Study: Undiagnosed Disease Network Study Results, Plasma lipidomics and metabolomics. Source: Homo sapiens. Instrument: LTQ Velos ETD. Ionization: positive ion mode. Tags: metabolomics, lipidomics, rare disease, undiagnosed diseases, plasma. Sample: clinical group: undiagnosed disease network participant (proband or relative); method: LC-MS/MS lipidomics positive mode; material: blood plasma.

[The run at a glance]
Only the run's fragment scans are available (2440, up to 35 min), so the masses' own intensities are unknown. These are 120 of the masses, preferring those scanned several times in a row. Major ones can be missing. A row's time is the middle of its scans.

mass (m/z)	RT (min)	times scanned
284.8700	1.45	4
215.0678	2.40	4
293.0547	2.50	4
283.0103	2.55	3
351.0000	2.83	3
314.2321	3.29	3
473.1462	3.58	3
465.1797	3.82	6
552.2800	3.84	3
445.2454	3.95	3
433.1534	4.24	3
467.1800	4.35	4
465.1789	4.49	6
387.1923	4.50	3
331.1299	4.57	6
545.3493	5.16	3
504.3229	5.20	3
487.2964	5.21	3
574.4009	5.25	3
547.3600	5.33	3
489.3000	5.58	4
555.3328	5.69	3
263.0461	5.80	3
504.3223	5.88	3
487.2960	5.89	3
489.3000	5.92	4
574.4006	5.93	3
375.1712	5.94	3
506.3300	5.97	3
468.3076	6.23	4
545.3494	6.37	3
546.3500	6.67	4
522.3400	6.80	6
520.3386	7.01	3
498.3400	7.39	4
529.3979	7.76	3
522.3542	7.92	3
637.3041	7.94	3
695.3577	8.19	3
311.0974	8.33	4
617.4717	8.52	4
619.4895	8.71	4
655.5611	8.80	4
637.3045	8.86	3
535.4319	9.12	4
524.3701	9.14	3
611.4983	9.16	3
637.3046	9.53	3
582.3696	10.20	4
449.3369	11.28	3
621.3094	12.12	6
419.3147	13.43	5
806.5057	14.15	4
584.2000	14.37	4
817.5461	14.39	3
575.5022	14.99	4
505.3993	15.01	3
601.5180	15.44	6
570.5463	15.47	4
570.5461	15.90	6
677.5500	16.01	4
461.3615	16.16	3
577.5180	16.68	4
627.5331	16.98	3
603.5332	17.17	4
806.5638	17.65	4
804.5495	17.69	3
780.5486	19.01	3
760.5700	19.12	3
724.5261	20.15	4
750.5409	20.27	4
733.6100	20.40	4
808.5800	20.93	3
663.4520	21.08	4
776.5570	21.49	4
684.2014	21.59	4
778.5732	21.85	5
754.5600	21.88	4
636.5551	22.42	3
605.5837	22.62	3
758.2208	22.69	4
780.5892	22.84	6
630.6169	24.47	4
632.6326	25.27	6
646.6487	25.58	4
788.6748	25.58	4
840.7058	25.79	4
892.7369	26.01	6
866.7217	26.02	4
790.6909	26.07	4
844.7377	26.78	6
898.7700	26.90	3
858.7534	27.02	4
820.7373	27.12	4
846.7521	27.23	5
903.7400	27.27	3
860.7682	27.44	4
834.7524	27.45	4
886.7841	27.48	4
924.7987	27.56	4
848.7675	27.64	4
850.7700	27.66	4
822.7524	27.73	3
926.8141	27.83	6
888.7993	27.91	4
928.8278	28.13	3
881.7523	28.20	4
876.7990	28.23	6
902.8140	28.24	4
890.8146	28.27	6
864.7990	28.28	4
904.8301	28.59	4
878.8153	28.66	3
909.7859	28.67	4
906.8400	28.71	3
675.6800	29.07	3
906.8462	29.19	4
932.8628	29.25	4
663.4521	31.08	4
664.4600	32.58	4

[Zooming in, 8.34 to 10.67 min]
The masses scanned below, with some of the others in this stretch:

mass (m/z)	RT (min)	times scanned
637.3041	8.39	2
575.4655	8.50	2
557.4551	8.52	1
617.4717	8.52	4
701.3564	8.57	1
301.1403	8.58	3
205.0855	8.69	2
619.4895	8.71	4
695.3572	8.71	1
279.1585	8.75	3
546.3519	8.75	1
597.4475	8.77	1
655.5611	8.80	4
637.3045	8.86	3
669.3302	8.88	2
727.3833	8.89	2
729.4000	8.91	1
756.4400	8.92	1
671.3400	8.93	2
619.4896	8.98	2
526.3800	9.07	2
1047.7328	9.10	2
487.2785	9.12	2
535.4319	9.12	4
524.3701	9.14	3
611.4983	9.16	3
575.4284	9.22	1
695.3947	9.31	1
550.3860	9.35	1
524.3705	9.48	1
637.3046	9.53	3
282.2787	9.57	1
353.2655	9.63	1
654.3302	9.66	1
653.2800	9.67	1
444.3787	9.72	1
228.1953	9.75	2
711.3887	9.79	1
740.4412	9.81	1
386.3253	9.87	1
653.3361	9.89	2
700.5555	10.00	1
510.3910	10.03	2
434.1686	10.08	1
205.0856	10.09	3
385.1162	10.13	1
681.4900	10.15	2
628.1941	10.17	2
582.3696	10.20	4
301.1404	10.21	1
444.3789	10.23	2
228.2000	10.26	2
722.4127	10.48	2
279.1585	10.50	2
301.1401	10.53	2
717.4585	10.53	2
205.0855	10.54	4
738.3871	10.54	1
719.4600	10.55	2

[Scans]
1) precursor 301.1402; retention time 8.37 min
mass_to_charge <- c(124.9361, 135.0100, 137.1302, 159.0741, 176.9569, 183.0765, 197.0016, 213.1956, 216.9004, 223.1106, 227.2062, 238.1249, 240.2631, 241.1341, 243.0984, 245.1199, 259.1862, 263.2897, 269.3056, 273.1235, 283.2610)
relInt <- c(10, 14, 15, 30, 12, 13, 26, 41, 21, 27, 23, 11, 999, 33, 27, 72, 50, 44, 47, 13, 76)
Ion formula C16H22NaO4+; adduct and structure open. This ion alone may not settle the call.

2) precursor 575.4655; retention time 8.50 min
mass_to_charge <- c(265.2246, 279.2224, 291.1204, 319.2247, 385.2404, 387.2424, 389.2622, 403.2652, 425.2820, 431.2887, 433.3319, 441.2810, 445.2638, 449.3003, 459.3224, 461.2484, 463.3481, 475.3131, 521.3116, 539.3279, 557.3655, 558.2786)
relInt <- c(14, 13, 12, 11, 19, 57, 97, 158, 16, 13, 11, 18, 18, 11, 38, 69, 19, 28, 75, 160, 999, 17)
Ion formula C36H63O5+; adduct and structure open. A better scan would help confirm this. Some main peaks are unassigned, so the spectrum may be mixed.

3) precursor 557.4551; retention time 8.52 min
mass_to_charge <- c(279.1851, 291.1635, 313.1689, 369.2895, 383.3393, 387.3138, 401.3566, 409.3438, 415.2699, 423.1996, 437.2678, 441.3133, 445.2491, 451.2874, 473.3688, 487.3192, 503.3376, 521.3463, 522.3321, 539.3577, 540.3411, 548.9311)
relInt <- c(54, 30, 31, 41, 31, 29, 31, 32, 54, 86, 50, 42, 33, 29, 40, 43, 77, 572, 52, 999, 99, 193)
Ion formula probably C36H61O4+. A better scan would help confirm this.

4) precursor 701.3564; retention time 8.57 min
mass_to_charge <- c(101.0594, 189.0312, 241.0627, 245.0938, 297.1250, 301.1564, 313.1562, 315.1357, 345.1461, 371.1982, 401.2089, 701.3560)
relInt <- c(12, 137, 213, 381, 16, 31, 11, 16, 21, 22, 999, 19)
Ion formula probably C35H59O10P2+. (p = 0.75).
Assigned peaks: m/z 189.0312 C7H10O4P+; m/z 241.0627 C11H14O4P+; m/z 245.0938 C11H18O4P+; m/z 401.2089 C20H34O6P+; m/z 701.3560 C35H59O10P2+ precursor

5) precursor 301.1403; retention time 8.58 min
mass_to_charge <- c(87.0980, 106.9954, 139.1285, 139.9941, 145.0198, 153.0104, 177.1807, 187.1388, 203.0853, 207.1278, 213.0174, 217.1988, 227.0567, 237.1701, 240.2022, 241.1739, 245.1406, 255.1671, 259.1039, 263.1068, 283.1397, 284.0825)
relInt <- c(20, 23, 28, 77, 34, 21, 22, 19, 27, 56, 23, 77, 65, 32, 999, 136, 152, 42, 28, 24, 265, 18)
Ion formula probably C16H22NaO4+. A better scan would help confirm this.

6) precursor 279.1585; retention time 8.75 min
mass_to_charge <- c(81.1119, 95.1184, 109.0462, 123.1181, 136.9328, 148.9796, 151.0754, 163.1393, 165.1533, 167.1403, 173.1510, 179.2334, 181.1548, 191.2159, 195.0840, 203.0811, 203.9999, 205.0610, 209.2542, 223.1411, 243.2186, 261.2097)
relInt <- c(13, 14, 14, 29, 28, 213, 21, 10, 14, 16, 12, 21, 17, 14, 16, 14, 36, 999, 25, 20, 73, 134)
Ion formula C16H23O4+; adduct and structure open. A better scan would help confirm this. Some main peaks are unassigned, so the spectrum may be mixed.

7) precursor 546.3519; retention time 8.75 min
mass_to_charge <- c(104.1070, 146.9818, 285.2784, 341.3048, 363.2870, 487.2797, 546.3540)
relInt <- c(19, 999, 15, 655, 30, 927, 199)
Probably LPC 18:0, C26H54NO7P, as [M+Na]+. (p = 0.74).
Assigned peaks: m/z 146.9818 C2H5NaO4P+; m/z 341.3048 C21H41O3+; m/z 487.2797 C23H45NaO7P+; m/z 546.3540 C26H54NNaO7P+ precursor

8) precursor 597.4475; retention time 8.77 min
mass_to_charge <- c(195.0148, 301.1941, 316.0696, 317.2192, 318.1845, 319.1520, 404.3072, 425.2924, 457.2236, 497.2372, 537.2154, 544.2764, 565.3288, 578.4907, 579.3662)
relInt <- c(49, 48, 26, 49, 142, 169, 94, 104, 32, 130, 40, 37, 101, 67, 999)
Ion formula C36H62NaO5+; adduct and structure open. This ion alone may not settle the call.

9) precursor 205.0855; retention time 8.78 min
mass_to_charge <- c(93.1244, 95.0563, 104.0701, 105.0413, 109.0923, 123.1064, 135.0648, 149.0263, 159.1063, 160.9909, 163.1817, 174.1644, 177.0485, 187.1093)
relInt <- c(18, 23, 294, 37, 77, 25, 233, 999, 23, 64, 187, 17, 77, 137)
Ion formula probably C12H13O3+. A better scan would help confirm this. Some main peaks are unassigned, so the spectrum may be mixed.

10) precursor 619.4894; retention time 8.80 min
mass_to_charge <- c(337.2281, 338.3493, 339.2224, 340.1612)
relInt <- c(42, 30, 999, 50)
Ion formula probably C36H68NaO6+. A better scan would help confirm this. Some main peaks are unassigned, so the spectrum may be mixed.

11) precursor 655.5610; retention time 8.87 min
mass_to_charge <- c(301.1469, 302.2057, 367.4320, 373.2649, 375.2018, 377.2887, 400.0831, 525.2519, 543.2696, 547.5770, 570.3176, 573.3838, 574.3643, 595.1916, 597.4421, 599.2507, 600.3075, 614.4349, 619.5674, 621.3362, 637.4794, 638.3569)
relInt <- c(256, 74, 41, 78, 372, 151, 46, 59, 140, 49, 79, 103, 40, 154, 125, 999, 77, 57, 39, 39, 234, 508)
Ion formula probably C38H75N2O6+. A better scan would help confirm this. Some main peaks are unassigned, so the spectrum may be mixed.

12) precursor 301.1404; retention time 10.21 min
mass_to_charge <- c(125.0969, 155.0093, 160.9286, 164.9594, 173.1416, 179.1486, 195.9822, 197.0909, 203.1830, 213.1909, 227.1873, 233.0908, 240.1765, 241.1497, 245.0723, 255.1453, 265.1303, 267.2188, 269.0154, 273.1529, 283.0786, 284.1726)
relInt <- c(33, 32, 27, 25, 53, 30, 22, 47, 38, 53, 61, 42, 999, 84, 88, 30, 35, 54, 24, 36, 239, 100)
Ion formula probably C16H22NaO4+. A better scan would help confirm this.

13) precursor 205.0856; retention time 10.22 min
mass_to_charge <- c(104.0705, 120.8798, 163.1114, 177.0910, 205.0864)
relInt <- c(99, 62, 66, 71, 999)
Ion formula probably C12H13O3+. A better scan would help confirm this.

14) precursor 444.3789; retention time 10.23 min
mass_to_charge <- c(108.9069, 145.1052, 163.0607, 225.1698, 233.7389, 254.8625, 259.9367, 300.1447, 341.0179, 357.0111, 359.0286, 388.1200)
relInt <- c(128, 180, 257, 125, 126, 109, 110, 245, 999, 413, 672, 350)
Reads as siloxane background ion. (p = 0.95)

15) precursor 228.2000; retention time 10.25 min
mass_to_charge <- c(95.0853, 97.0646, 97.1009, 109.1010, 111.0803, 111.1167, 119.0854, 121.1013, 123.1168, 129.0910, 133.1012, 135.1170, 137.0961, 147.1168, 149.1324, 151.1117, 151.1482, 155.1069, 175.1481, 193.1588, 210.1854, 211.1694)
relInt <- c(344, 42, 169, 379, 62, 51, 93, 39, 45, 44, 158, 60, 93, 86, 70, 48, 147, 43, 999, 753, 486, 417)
Unknown.

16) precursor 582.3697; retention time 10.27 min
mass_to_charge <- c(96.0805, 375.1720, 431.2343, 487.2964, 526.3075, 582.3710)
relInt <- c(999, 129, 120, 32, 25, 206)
By mass alone: 96.0805 C6H10N+. Candidate ion formulas, none certain: C35H53NO4P+ 0.22.

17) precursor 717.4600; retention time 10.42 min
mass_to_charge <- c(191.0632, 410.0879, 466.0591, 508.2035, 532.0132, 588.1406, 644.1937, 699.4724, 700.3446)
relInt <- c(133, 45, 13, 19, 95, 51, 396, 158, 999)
Ion formula probably C42H61N4O6+. A better scan would help confirm this. Some main peaks are unassigned, so the spectrum may be mixed.

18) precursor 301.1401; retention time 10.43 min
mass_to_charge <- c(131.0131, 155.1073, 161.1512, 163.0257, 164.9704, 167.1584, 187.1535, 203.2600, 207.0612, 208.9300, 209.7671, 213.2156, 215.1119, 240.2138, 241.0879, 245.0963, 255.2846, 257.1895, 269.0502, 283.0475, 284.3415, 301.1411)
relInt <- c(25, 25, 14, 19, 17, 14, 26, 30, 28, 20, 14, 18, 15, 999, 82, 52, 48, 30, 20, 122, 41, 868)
Ion formula C16H22NaO4+; adduct and structure open. This ion alone may not settle the call.

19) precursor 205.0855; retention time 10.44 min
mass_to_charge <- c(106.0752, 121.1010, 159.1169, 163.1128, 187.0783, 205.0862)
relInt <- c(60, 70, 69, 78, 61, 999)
Ion formula probably C12H13O3+. A better scan would help confirm this.

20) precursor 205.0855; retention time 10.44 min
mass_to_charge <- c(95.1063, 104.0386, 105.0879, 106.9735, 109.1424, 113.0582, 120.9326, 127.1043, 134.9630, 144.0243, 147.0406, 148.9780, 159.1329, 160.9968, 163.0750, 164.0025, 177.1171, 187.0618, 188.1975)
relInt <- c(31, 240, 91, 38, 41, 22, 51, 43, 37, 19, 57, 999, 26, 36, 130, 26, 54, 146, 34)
Ion formula probably C12H13O3+. A better scan would help confirm this. Some main peaks are unassigned, so the spectrum may be mixed.

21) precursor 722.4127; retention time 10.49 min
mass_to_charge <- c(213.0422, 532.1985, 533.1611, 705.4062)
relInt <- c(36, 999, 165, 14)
Ion formula probably C42H57N3NaO6+. A better scan would help confirm this. Some main peaks are unassigned, so the spectrum may be mixed.

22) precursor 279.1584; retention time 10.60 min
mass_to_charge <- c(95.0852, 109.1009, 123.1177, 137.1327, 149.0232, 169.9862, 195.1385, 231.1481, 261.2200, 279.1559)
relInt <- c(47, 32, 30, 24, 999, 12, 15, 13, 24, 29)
[M+H]+ of C16H22O4; a weak lead is Dibutyl phthalate, CCCCOC(=O)c1ccccc1C(=O)OCCCC or something close to it. (p = 0.52). Likely class: Benzene and substituted derivatives.
Assigned peaks: m/z 95.0852 C7H11+; m/z 149.0232 C8H5O3+; m/z 279.1559 C16H23O4+ precursor

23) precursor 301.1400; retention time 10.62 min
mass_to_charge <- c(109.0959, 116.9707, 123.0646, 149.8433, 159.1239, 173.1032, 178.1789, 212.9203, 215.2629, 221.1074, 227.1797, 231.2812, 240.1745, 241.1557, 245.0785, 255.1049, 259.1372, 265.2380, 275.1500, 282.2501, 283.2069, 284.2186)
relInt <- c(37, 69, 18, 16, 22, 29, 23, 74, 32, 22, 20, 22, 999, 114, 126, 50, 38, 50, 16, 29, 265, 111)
Ion formula probably C16H22NaO4+. A better scan would help confirm this.

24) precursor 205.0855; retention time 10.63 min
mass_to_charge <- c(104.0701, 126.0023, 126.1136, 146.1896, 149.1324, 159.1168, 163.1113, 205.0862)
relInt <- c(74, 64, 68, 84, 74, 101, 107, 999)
Ion formula probably C12H13O3+. A better scan would help confirm this.

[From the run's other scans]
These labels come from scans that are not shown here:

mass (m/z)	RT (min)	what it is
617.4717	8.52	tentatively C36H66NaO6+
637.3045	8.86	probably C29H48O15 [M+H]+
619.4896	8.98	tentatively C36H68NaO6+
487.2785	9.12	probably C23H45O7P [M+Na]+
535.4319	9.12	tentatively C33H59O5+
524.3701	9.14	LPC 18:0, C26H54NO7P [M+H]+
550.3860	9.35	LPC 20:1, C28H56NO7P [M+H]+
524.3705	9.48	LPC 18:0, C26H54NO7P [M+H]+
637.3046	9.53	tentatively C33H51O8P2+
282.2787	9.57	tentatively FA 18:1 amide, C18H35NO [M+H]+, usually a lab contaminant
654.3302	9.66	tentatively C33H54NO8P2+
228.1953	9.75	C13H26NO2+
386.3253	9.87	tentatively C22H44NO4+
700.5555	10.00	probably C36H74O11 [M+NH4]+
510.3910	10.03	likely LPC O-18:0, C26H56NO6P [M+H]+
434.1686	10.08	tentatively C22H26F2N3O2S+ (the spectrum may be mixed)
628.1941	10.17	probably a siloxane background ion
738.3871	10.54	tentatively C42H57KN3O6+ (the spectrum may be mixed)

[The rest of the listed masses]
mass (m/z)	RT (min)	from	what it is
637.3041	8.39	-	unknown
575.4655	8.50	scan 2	probably C36H63O5+ (the spectrum may be mixed)
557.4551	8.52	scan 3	tentatively C36H61O4+
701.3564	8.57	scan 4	tentatively C35H59O10P2+
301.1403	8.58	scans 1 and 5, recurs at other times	probably C16H22NaO4+ (perhaps background, or a peak's tail)
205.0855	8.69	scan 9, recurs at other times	tentatively C12H13O3+ (the spectrum may be mixed) (perhaps background, or a peak's tail)
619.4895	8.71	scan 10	tentatively C36H68NaO6+ (the spectrum may be mixed)
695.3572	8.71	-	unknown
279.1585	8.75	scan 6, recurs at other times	probably C16H23O4+ (the spectrum may be mixed) (perhaps background, or a peak's tail)
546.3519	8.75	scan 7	likely LPC 18:0, C26H54NO7P [M+Na]+
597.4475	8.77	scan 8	probably C36H62NaO5+
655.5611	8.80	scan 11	tentatively C38H75N2O6+ (the spectrum may be mixed)
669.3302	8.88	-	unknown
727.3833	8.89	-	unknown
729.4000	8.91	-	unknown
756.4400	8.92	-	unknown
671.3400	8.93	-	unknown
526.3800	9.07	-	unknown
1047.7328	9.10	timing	probably [2M+H]+ of the molecule that gives 524.3701 (LPC 18:0)
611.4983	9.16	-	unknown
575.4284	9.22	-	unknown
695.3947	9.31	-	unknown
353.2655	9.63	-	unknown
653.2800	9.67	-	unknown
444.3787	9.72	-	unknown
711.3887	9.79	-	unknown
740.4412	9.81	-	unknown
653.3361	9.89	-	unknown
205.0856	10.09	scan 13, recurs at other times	tentatively C12H13O3+ (perhaps background, or a peak's tail)
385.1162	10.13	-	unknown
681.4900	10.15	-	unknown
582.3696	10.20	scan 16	unknown
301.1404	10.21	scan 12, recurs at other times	tentatively C16H22NaO4+ (perhaps background, or a peak's tail)
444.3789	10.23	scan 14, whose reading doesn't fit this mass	unknown
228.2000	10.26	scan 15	unknown
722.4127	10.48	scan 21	tentatively C42H57N3NaO6+ (the spectrum may be mixed)
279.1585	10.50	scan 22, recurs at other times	tentatively Dibutyl phthalate or an isomer, C16H22O4 [M+H]+, usually a lab contaminant (perhaps background, or a peak's tail)
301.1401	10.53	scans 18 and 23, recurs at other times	probably C16H22NaO4+ (perhaps background, or a peak's tail)
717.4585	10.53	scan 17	tentatively C42H61N4O6+ (the spectrum may be mixed)
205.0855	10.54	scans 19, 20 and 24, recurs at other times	tentatively C12H13O3+ (perhaps background, or a peak's tail)
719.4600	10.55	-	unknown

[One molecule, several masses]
- At 9.14 min, 2 masses probably come from one molecule, LPC 18:0 (C26H54NO7P): 524.3701 [M+H]+ and 1047.7328 [2M+H]+.